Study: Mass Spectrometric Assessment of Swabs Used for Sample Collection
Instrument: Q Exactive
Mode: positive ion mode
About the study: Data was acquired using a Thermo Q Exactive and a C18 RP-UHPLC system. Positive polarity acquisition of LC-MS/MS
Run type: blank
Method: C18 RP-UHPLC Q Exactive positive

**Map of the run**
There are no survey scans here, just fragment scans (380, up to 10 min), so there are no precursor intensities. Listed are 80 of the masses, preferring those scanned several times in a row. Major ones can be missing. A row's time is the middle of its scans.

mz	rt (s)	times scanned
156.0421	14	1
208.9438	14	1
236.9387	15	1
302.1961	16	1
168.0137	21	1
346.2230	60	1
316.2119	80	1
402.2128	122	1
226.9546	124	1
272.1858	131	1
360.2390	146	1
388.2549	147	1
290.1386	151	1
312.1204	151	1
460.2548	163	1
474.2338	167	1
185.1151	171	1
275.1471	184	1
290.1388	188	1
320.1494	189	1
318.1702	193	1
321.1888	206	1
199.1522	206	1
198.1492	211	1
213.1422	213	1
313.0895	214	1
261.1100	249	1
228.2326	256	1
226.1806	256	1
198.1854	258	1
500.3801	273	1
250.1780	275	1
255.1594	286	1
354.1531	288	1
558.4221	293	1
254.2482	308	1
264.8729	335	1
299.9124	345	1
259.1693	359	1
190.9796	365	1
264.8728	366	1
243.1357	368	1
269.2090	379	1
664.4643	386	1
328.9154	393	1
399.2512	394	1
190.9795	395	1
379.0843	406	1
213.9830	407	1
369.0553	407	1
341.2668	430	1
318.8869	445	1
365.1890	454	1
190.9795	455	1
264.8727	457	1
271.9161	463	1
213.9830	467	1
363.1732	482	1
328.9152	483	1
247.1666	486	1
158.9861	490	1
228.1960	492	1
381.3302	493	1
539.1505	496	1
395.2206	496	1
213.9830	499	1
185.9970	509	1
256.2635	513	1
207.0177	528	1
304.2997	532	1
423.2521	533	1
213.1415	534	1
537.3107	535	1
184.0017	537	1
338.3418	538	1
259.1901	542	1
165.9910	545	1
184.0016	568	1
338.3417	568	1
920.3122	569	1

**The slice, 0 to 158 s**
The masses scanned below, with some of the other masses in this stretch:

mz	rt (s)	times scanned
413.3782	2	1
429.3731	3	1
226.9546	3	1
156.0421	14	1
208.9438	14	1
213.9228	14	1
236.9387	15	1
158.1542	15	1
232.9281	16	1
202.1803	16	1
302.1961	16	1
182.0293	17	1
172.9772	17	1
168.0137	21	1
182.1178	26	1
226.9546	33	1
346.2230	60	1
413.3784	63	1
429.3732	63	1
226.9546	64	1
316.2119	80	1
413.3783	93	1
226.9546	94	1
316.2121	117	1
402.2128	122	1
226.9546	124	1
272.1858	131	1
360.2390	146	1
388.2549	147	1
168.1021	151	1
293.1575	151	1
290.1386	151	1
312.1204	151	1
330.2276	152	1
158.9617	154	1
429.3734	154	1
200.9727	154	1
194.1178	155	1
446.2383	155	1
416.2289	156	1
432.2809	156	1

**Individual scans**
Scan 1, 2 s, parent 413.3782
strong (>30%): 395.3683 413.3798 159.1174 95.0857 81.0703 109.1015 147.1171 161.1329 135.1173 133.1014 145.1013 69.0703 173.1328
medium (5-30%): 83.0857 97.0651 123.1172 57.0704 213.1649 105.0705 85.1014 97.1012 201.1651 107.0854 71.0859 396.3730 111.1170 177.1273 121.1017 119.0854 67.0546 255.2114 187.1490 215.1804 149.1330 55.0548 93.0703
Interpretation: Level 3: related to the [M+H-H2O]+ ion of 7alpha-Hydroxycholesterol, CC(C)CCCC(C)C1CCC2C3C(O)C=C4CC(O)CCC4(C)C3CCC12C, with +C2H4 (+28.0313 Da). (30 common, 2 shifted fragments) Ion formula C29H49O+. The scaffold is a hypothesis.
Peaks:
  m/z 55.0548 C4H7+
  m/z 57.0704 C4H9+
  m/z 67.0546 C5H7+
  m/z 69.0703 C5H9+
  m/z 71.0859 C5H11+
  m/z 81.0703 C6H9+
  m/z 83.0857 C6H11+
  m/z 85.1014 C6H13+
  m/z 93.0703 C7H9+
  m/z 95.0857 C7H11+
  m/z 97.1012 C7H13+
  m/z 105.0705 C8H9+
  m/z 107.0854 C8H11+
  m/z 109.1015 C8H13+
  m/z 111.1170 C8H15+
  m/z 119.0854 C9H11+
  m/z 121.1017 C9H13+
  m/z 123.1172 C9H15+
  m/z 133.1014 C10H13+
  m/z 135.1173 C10H15+
  m/z 145.1013 C11H13+
  m/z 147.1171 C11H15+
  m/z 149.1330 C11H17+
  m/z 159.1174 C12H15+
  m/z 161.1329 C12H17+
  m/z 173.1328 C13H17+
  m/z 177.1273 C12H17O+
  m/z 187.1490 C14H19+
  m/z 201.1651 C15H21+
  m/z 213.1649 C16H21+
  m/z 215.1804 C16H23+
  m/z 255.2114 C19H27+
  m/z 395.3683 C29H47+ loss of H2O
  m/z 413.3798 precursor

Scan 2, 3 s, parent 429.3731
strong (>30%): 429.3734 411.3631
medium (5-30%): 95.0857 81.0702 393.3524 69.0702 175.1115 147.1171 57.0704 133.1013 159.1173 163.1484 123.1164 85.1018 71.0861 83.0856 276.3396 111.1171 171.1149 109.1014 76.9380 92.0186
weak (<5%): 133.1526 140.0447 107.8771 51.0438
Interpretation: Ion formula C29H49O2+; adduct and structure open. (p = 0.99).
Peaks:
  m/z 57.0704 C4H9+
  m/z 69.0702 C5H9+
  m/z 71.0861 C5H11+
  m/z 81.0702 C6H9+
  m/z 83.0856 C6H11+
  m/z 85.1018 C6H13+
  m/z 95.0857 C7H11+
  m/z 109.1014 C8H13+
  m/z 111.1171 C8H15+
  m/z 123.1164 C9H15+
  m/z 133.1013 C10H13+
  m/z 147.1171 C11H15+
  m/z 159.1173 C12H15+
  m/z 163.1484 C12H19+
  m/z 175.1115 C12H15O+
  m/z 393.3524 C29H45+ loss of 2 H2O
  m/z 411.3631 C29H47O+ loss of H2O
  m/z 429.3734 precursor

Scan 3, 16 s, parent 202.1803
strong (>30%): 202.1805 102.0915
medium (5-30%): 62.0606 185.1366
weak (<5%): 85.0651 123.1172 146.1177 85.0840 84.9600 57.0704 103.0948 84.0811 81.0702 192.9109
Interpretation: [M+H]+, C11H23NO2, CC1(C)CC(O)CC(C)(C)N1CCO, 4-Hydroxy-1-(2-hydroxyethyl)-2,2,6,6-tetramethylpiperidine [level 2].
Peaks:
  m/z 62.0606 C2H8NO+
  m/z 81.0702 C6H9+
  m/z 84.0811 C5H10N+ tetrahydropyridinium (piperidine type)
  m/z 85.0651 C5H9O+
  m/z 102.0915 C5H12NO+
  m/z 123.1172 C9H15+
  m/z 146.1177 C7H16NO2+ loss of C4H8
  m/z 202.1805 precursor

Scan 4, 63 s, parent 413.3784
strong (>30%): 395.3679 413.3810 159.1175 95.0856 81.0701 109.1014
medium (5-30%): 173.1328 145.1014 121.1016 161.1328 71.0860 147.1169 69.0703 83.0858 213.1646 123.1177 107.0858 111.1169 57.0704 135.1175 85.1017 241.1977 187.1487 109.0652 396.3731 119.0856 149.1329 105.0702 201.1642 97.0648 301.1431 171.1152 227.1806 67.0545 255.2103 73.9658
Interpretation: Ion formula C29H49O+; adduct and structure open. (p = 1.00). Likely class: Steroids and steroid derivatives.
Peaks:
  m/z 57.0704 C4H9+
  m/z 67.0545 C5H7+
  m/z 69.0703 C5H9+
  m/z 71.0860 C5H11+
  m/z 81.0701 C6H9+
  m/z 83.0858 C6H11+
  m/z 85.1017 C6H13+
  m/z 95.0856 C7H11+
  m/z 97.0648 C6H9O+
  m/z 105.0702 C8H9+
  m/z 107.0858 C8H11+
  m/z 109.0652 C7H9O+
  m/z 109.1014 C8H13+
  m/z 111.1169 C8H15+
  m/z 119.0856 C9H11+
  m/z 121.1016 C9H13+
  m/z 123.1177 C9H15+
  m/z 135.1175 C10H15+
  m/z 145.1014 C11H13+
  m/z 147.1169 C11H15+
  m/z 149.1329 C11H17+
  m/z 159.1175 C12H15+
  m/z 161.1328 C12H17+
  m/z 173.1328 C13H17+
  m/z 187.1487 C14H19+
  m/z 201.1642 C15H21+
  m/z 213.1646 C16H21+
  m/z 227.1806 C17H23+
  m/z 255.2103 C19H27+
  m/z 395.3679 C29H47+ loss of H2O
  m/z 413.3810 precursor

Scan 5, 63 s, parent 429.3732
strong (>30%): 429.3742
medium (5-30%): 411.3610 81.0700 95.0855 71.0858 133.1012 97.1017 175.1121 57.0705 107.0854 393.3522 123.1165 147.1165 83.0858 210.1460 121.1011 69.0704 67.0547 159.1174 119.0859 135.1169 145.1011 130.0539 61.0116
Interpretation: C29H49O2+; most likely C29H48O2 as [M+H]+. No structure assigned. (p = 0.93). Likely class: Steroids and steroid derivatives.
Structure candidates for C29H48O2 [M+H]+, most likely first:
  46% CCC(CCC(C)C1CCC2C3C(=O)C=C4CC(O)CCC4(C)C3CCC12C)C(C)C
  8% Stigmastane-3,6-dione, CCC(CCC(C)C1CCC2C3CC(=O)C4CC(=O)CCC4(C)C3CCC12C)C(C)C
  4% CCC(CCC(C)C1CCC2C3C(C=O)=C4CC(O)CCC4(C)C3CCC12C)C(C)C
  3% CCC(CCC(C)C1CCC2C3C(=O)C(=O)C4CCCCC4(C)C3CCC12C)C(C)C
  39% not listed
Peaks:
  m/z 57.0705 C4H9+
  m/z 67.0547 C5H7+
  m/z 69.0704 C5H9+
  m/z 71.0858 C5H11+
  m/z 81.0700 C6H9+
  m/z 83.0858 C6H11+
  m/z 95.0855 C7H11+
  m/z 97.1017 C7H13+
  m/z 107.0854 C8H11+
  m/z 119.0859 C9H11+
  m/z 121.1011 C9H13+
  m/z 123.1165 C9H15+
  m/z 133.1012 C10H13+
  m/z 135.1169 C10H15+
  m/z 145.1011 C11H13+
  m/z 147.1165 C11H15+
  m/z 159.1174 C12H15+
  m/z 175.1121 C12H15O+
  m/z 393.3522 C29H45+ loss of 2 H2O
  m/z 411.3610 C29H47O+ loss of H2O
  m/z 429.3742 precursor

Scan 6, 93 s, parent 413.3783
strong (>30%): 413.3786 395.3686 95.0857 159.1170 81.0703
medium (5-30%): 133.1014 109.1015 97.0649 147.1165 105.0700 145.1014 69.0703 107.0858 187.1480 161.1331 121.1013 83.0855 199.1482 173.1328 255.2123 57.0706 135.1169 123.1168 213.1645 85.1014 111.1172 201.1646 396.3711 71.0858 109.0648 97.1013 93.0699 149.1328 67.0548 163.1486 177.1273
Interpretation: Ion formula C29H49O+; adduct and structure open. (p = 1.00). Likely class: Steroids and steroid derivatives.
Peaks:
  m/z 57.0706 C4H9+
  m/z 67.0548 C5H7+
  m/z 69.0703 C5H9+
  m/z 71.0858 C5H11+
  m/z 81.0703 C6H9+
  m/z 83.0855 C6H11+
  m/z 85.1014 C6H13+
  m/z 93.0699 C7H9+
  m/z 95.0857 C7H11+
  m/z 97.0649 C6H9O+
  m/z 97.1013 C7H13+
  m/z 105.0700 C8H9+
  m/z 107.0858 C8H11+
  m/z 109.0648 C7H9O+
  m/z 109.1015 C8H13+
  m/z 111.1172 C8H15+
  m/z 121.1013 C9H13+
  m/z 123.1168 C9H15+
  m/z 133.1014 C10H13+
  m/z 135.1169 C10H15+
  m/z 145.1014 C11H13+
  m/z 147.1165 C11H15+
  m/z 149.1328 C11H17+
  m/z 159.1170 C12H15+
  m/z 161.1331 C12H17+
  m/z 163.1486 C12H19+
  m/z 173.1328 C13H17+
  m/z 177.1273 C12H17O+
  m/z 187.1480 C14H19+
  m/z 199.1482 C15H19+
  m/z 201.1646 C15H21+
  m/z 213.1645 C16H21+
  m/z 255.2123 C19H27+
  m/z 395.3686 C29H47+ loss of H2O
  m/z 413.3786 precursor

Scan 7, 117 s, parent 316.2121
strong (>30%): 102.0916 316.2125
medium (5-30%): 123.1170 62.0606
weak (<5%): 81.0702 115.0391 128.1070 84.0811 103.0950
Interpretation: C16H30NO5+; most likely C16H29NO5 as [M+H]+. No structure assigned. (p = 0.91). Likely class: Fatty Acyls.
Structure candidates for C16H29NO5 [M+H]+, most likely first:
  11% COC(=O)CCC(=O)OCCN1C(C)(C)CC(O)CC1(C)C
  3% CC1(C)CC(OC(=O)CCCC(=O)O)CC(C)(C)N1CCO (in silico)
  3% COC(=O)CCC(=O)OC1CC(C)(C)N(CCO)C(C)(C)C1 (in silico)
  83% not listed
Peaks:
  m/z 62.0606 C2H8NO+
  m/z 81.0702 C6H9+
  m/z 102.0916 C5H12NO+
  m/z 123.1170 C9H15+
  m/z 316.2125 precursor

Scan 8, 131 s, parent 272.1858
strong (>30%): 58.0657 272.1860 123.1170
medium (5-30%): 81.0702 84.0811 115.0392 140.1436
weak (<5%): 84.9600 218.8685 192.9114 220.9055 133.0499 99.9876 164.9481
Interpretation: C14H26NO4+; most likely C14H25NO4 as [M+H]+. No structure assigned. (p = 0.98). Likely class: Fatty Acyls.
Structure candidates for C14H25NO4 [M+H]+, most likely first:
  25% COC(=O)CCC(=O)OC1CC(C)(C)NC(C)(C)C1
  23% CC1(C)CC(OC(=O)CCCC(=O)O)CC(C)(C)N1
  4% CC(CC(=O)OC1CC(C)(C)NC(C)(C)C1)C(=O)O
  48% not listed
Peaks:
  m/z 58.0657 C3H8N+
  m/z 81.0702 C6H9+
  m/z 84.0811 C5H10N+
  m/z 115.0392 C5H7O3+
  m/z 123.1170 C9H15+
  m/z 140.1436 C9H18N+
  m/z 272.1860 precursor

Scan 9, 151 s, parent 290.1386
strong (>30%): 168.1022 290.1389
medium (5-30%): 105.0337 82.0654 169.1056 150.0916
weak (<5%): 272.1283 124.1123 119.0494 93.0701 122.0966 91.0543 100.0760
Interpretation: [M+H]+, C16H19NO4, CN1C2CCC1C(C(=O)O)C(OC(=O)c1ccccc1)C2, Benzoylecgonine [level 2]. (Benzenoids / Benzene and substituted derivatives).
Peaks:
  m/z 82.0654 C5H8N+
  m/z 91.0543 C7H7+
  m/z 93.0701 C7H9+
  m/z 100.0760 C5H10NO+
  m/z 105.0337 C7H5O+ benzoyl
  m/z 119.0494 C8H7O+
  m/z 122.0966 C8H12N+
  m/z 124.1123 C8H14N+
  m/z 150.0916 C9H12NO+
  m/z 168.1022 C9H14NO2+ (*C1CC2CCC(C1C(=O)O)N2C)
  m/z 272.1283 C16H18NO3+ loss of H2O
  m/z 290.1389 precursor

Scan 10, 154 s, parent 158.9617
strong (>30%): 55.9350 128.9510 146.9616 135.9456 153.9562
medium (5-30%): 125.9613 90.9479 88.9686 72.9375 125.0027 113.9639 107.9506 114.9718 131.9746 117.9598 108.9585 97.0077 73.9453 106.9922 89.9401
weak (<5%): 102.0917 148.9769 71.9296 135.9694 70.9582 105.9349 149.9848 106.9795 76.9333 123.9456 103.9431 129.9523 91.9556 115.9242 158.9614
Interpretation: Likely salt cluster ion. (p = 0.80)

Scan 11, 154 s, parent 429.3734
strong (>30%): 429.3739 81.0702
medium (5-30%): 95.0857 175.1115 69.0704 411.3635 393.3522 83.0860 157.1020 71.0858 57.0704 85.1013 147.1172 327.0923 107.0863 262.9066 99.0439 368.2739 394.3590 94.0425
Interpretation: Ion formula C29H49O2+; adduct and structure open. This scan alone may not settle the call. (p = 0.95).
Peaks:
  m/z 57.0704 C4H9+
  m/z 69.0704 C5H9+
  m/z 71.0858 C5H11+
  m/z 81.0702 C6H9+
  m/z 83.0860 C6H11+
  m/z 85.1013 C6H13+
  m/z 95.0857 C7H11+
  m/z 99.0439 C5H7O2+
  m/z 107.0863 C8H11+
  m/z 147.1172 C11H15+
  m/z 157.1020 C12H13+
  m/z 175.1115 C12H15O+
  m/z 393.3522 C29H45+ loss of 2 H2O
  m/z 394.3590 C29H46+•
  m/z 411.3635 C29H47O+ loss of H2O
  m/z 429.3739 precursor

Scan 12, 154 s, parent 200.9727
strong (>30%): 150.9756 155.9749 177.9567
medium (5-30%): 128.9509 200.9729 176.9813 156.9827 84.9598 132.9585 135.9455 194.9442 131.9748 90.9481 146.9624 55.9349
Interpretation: Likely inorganic or metal-containing ion. (p = 0.80)

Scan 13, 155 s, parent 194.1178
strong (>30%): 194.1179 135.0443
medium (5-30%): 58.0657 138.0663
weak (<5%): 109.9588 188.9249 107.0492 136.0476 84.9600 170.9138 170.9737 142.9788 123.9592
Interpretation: [M]+ of C11H16NO2; a weak lead is (4-carboxyphenyl)methyl-trimethylazanium, C[N+](C)(C)Cc1ccc(C(=O)O)cc1 or something close to it. (p = 0.52).
Structure candidates for C11H16NO2 [M]+, most likely first:
  34% (4-carboxyphenyl)methyl-trimethylazanium, C[N+](C)(C)Cc1ccc(C(=O)O)cc1
  6% (3-carboxyphenyl)methyl-trimethylazanium, C[N+](C)(C)Cc1cccc(C(=O)O)c1
  60% not listed
Peaks:
  m/z 58.0657 C3H8N+
  m/z 135.0443 C8H7O2+ loss of C3H9N
  m/z 194.1179 precursor

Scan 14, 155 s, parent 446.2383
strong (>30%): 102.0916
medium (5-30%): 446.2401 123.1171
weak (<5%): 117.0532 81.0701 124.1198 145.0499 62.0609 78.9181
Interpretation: Best ion formula, uncertain: C21H36NO9+. (p = 0.52).
Structure candidates for C21H35NO9 [M+H]+, most likely first:
  21% CC1(C)CC(OC(=O)CCC(=O)OCCOC(=O)CCC(=O)O)CC(C)(C)N1CCO (in silico)
  79% not listed
Peaks:
  m/z 102.0916 C5H12NO+
  m/z 123.1171 C9H15+
  m/z 446.2401 precursor

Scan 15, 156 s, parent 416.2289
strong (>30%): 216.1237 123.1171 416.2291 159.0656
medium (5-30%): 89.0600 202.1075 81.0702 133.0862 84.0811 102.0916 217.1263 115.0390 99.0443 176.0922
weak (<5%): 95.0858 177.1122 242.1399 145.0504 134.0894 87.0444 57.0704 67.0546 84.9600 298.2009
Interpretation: C20H34NO8+; most likely C20H33NO8 as [M+H]+. No structure assigned. (p = 0.96).
Peaks:
  m/z 81.0702 C6H9+
  m/z 84.0811 C5H10N+
  m/z 89.0600 C4H9O2+
  m/z 99.0443 C5H7O2+
  m/z 102.0916 C5H12NO+
  m/z 115.0390 C5H7O3+
  m/z 123.1171 C9H15+
  m/z 133.0862 C6H13O3+
  m/z 159.0656 C7H11O4+
  m/z 176.0922 C7H14NO4+
  m/z 202.1075 C9H16NO4+
  m/z 216.1237 C10H18NO4+
  m/z 416.2291 precursor

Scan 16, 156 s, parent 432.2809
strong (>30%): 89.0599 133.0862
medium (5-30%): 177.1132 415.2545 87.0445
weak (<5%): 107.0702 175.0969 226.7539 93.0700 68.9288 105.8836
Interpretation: Likely Nonaethylene glycol, OCCOCCOCCOCCOCCOCCOCCOCCOCCO (C18H38O10, [M+NH4]+). (p = 0.88). Likely class: Organooxygen compounds.
Structure candidates for C18H38O10 [M+NH4]+, most likely first:
  88% Nonaethylene glycol, OCCOCCOCCOCCOCCOCCOCCOCCOCCO
  12% not listed
Peaks:
  m/z 87.0445 C4H7O2+
  m/z 89.0599 C4H9O2+ (*CCOCCO)
  m/z 133.0862 C6H13O3+ (*CCOCCOCCO)
  m/z 177.1132 C8H17O4+ (*CCOCCOCCOCCO)
  m/z 415.2545 C18H39O10+ loss of NH3

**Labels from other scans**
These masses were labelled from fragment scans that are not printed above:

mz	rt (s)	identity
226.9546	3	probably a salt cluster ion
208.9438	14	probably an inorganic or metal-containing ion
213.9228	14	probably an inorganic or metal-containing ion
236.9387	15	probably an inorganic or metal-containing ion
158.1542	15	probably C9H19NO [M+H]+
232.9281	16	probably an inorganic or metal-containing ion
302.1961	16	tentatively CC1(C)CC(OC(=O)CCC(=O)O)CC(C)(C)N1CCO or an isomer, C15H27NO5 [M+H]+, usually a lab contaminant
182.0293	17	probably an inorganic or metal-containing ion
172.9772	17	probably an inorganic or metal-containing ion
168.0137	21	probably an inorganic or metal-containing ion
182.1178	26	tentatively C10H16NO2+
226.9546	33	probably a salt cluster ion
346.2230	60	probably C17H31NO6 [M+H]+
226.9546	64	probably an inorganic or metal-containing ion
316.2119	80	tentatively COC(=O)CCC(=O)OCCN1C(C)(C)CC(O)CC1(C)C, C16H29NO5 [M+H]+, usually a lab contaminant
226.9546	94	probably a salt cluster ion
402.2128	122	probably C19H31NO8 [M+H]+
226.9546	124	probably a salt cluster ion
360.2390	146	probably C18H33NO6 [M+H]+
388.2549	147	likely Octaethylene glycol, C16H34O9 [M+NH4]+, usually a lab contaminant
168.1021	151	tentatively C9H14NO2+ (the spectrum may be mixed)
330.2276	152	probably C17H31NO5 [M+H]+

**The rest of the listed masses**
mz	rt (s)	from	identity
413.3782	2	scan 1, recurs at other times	C29H49O+ (perhaps background, or a peak's tail)
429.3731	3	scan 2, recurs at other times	C29H49O2+ (perhaps background, or a peak's tail)
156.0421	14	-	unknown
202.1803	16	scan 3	putatively 4-Hydroxy-1-(2-hydroxyethyl)-2,2,6,6-tetramethylpiperidine, C11H23NO2 [M+H]+, usually a lab contaminant
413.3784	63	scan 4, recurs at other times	C29H49O+ (perhaps background, or a peak's tail)
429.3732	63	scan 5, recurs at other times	probably C29H48O2 [M+H]+ (perhaps background, or a peak's tail)
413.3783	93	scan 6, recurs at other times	C29H49O+ (perhaps background, or a peak's tail)
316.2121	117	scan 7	probably C16H29NO5 [M+H]+
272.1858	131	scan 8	probably C14H25NO4 [M+H]+
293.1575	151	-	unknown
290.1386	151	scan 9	putatively Benzoylecgonine, C16H19NO4 [M+H]+
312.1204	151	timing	probably [M+Na]+ of the molecule that gives 290.1386 (putatively Benzoylecgonine)
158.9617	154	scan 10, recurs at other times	probably a salt cluster ion (perhaps background, or a peak's tail)
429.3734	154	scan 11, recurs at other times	probably C29H49O2+ (perhaps background, or a peak's tail)
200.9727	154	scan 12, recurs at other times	probably an inorganic or metal-containing ion (perhaps background, or a peak's tail)
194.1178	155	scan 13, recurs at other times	tentatively (4-carboxyphenyl)methyl-trimethylazanium or an isomer, C11H16NO2 [M]+, usually a lab contaminant (perhaps background, or a peak's tail)
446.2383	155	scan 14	tentatively C21H36NO9+
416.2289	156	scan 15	probably C20H33NO8 [M+H]+
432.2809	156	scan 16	likely Nonaethylene glycol, C18H38O10 [M+NH4]+, usually a lab contaminant

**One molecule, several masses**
- At 151 s, 2 masses probably come from one molecule, putatively Benzoylecgonine (C16H19NO4): 290.1386 [M+H]+ and 312.1204 [M+Na]+.